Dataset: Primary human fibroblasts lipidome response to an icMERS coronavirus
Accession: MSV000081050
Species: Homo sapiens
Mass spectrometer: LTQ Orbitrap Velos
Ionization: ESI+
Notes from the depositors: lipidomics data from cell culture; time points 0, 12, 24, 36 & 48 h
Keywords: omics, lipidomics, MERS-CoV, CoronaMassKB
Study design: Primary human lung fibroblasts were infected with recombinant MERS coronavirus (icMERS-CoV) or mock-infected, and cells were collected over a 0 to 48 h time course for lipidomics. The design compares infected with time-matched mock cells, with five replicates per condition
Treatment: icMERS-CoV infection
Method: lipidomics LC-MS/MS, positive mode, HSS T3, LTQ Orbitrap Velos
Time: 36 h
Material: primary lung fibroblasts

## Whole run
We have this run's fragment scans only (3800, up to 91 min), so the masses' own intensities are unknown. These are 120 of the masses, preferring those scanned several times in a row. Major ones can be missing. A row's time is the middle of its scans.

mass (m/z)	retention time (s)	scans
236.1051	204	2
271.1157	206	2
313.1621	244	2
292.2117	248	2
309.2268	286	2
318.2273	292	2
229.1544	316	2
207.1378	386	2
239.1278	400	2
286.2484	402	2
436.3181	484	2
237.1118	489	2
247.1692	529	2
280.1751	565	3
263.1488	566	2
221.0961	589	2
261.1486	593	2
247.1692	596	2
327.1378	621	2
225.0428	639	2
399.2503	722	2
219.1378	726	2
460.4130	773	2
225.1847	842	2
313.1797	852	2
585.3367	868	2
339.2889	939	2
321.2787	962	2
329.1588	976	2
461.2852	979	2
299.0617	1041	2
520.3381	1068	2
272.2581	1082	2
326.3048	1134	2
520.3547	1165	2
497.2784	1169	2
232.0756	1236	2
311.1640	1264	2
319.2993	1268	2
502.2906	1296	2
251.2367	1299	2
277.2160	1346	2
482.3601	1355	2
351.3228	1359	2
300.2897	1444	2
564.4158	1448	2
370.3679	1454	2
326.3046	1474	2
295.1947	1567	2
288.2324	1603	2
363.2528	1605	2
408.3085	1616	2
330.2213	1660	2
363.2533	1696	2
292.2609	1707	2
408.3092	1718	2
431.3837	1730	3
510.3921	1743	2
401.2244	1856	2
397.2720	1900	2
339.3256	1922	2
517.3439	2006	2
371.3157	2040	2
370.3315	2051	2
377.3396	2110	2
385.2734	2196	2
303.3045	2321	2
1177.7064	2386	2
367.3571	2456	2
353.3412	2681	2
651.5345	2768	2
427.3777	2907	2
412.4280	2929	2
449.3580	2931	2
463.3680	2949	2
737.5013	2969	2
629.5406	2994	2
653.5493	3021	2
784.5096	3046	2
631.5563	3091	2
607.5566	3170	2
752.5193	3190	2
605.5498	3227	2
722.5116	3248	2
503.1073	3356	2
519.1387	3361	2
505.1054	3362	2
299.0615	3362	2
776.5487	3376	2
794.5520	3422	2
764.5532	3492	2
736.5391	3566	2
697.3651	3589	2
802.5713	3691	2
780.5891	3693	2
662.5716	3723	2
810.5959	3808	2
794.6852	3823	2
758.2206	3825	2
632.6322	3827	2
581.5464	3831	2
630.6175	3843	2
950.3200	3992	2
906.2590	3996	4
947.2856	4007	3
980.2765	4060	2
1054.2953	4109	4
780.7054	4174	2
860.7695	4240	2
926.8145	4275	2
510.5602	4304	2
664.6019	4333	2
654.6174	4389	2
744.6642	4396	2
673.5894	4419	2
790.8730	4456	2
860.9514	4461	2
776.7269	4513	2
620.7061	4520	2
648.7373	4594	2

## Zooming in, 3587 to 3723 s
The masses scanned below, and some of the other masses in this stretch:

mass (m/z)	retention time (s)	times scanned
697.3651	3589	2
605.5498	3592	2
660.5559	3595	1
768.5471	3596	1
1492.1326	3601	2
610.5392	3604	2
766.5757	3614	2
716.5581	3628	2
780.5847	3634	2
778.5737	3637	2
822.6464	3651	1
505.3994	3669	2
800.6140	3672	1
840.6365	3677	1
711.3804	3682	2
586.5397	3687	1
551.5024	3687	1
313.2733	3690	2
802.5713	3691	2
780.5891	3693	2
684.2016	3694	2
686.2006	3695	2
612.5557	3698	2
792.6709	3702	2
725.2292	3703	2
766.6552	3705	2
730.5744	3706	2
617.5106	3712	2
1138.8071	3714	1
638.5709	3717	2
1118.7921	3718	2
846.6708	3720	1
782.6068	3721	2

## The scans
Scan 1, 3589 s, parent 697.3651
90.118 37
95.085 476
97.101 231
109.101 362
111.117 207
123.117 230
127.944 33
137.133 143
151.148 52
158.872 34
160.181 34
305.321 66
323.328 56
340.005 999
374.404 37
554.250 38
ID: Small ions: 151.148 C11H19+, 137.133 C10H17+, 123.117 C9H15+, 111.117 C8H15+, 109.101 C8H13+, 97.101 C7H13+, 95.085 C7H11+. Formula: undetermined. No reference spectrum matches.

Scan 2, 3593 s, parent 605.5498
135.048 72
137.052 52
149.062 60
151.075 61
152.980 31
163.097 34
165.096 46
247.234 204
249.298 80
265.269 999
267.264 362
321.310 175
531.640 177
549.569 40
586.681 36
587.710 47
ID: Ion formula C39H73O4+; adduct and structure open. A better scan would help confirm this.

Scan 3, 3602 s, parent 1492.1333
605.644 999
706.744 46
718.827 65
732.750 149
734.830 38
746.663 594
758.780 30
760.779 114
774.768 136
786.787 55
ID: Ion formula probably C82H161N2O16P2+. This ion alone may not settle the call. Some main peaks are unassigned, so the spectrum may be mixed.

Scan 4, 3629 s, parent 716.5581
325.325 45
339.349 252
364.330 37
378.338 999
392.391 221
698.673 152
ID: Ion formula C40H79NO7P+; adduct and structure open. A better scan would help confirm this.

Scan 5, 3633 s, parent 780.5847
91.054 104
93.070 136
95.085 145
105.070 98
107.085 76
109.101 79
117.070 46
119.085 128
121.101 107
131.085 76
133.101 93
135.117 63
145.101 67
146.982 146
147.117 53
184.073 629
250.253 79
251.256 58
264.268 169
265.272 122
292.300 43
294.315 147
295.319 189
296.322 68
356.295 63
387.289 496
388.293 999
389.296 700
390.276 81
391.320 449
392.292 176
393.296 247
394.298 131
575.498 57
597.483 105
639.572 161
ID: Small ions: 147.117 C11H15+, 145.101 C11H13+, 135.117 C10H15+, 133.101 C10H13+, 131.085 C10H11+, 121.101 C9H13+, 119.085 C9H11+, 109.101 C8H13+, 107.085 C8H11+, 105.070 C8H9+, 95.085 C7H11+, 93.070 C7H9+, 91.054 C7H7+. Formula: undetermined. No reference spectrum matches.

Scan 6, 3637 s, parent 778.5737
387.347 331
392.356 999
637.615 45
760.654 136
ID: Ion formula probably C45H81NO7P+.
Peak assignments: 387.347 C23H47O4+

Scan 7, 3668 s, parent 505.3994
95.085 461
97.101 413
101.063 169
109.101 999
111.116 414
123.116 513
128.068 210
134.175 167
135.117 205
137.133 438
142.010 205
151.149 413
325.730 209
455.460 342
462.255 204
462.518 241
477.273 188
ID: Ion formula probably C30H53N2O4+. A better scan would help confirm this. Estimated probability 0.69.
Peak assignments: 95.085 C7H11+; 97.101 C7H13+; 109.101 C8H13+; 111.116 C8H15+; 123.116 C9H15+; 135.117 C10H15+; 137.133 C10H17+; 151.149 C11H19+

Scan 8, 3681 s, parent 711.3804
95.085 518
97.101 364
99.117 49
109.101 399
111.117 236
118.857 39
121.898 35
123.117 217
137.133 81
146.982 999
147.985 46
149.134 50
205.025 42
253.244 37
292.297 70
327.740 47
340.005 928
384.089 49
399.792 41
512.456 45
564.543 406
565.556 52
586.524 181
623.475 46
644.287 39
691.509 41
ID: Small ions: 137.133 C10H17+, 123.117 C9H15+, 111.117 C8H15+, 109.101 C8H13+, 97.101 C7H13+, 95.085 C7H11+. Formula: undetermined. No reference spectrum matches.

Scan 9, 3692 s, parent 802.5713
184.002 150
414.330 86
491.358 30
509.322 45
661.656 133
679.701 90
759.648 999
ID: Ion formula probably C45H82NNaO7P+. A better scan would help confirm this. Some main peaks are unassigned, so the spectrum may be mixed.

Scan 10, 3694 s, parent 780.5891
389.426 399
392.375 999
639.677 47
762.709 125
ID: Ion formula C45H83NO7P+; adduct and structure open. A better scan would help confirm this. Some main peaks are unassigned, so the spectrum may be mixed.

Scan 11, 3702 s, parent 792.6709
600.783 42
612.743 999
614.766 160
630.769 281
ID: Ion formula C48H90NO7+; adduct and structure open. A better scan would help confirm this. Some main peaks are unassigned, so the spectrum may be mixed.

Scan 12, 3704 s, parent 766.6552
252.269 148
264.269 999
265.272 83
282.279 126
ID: C46H88NO7+; most likely C46H89NO8 as [M+H-H2O]+. No structure assigned. Estimated probability 0.99.
Peak assignments: 252.269 C17H34N+; 264.269 C18H34N+; 282.279 C18H36NO+

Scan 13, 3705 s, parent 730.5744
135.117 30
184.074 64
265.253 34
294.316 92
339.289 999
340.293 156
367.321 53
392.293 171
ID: Ion formula C41H81NO7P+; adduct and structure open. Estimated probability 0.99.
Peak assignments: 184.074 C5H15NO4P+; 294.316 C20H40N+; 339.289 C21H39O3+; 367.321 C23H43O3+; 392.293 C20H43NO4P+

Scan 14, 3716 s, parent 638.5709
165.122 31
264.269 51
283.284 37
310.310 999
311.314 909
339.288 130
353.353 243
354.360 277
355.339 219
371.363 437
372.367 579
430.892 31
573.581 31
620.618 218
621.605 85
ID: Ion formula probably C39H76NO5+.

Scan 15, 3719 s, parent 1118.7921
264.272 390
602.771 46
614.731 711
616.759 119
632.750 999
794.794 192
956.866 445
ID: Ion formula C60H112NO17+; adduct and structure open. A better scan would help confirm this. Some main peaks are unassigned, so the spectrum may be mixed.

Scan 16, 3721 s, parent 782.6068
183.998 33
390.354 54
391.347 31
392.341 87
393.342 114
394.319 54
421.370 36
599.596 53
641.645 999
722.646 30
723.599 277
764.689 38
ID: Ion formula probably C45H85NO7P+. A better scan would help confirm this.

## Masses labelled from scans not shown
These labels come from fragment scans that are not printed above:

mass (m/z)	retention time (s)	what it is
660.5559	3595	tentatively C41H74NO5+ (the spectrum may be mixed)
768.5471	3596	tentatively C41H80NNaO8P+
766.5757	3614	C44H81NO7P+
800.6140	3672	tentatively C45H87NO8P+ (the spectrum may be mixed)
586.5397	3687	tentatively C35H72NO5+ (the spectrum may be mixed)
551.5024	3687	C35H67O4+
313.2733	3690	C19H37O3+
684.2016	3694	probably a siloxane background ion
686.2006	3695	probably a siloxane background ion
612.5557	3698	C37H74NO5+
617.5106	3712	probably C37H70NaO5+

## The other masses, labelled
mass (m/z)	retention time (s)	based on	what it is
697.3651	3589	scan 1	not assigned
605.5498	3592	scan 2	probably C39H73O4+
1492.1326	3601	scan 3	tentatively C82H161N2O16P2+ (the spectrum may be mixed)
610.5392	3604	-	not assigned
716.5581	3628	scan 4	probably C40H79NO7P+
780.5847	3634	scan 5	not assigned
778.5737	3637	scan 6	tentatively C45H81NO7P+
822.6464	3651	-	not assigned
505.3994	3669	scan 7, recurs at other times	tentatively C30H53N2O4+ (perhaps background, or a peak's tail)
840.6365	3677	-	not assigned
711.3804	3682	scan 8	not assigned
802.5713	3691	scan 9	tentatively C45H82NNaO7P+ (the spectrum may be mixed)
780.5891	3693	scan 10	probably C45H83NO7P+ (the spectrum may be mixed)
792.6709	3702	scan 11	probably C48H90NO7+ (the spectrum may be mixed)
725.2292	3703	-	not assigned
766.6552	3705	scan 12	probably C46H89NO8 [M+H-H2O]+
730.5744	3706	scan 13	C41H81NO7P+
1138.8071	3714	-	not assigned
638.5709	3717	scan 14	tentatively C39H76NO5+
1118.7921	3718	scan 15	probably C60H112NO17+ (the spectrum may be mixed)
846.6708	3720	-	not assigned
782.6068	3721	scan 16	tentatively C45H85NO7P+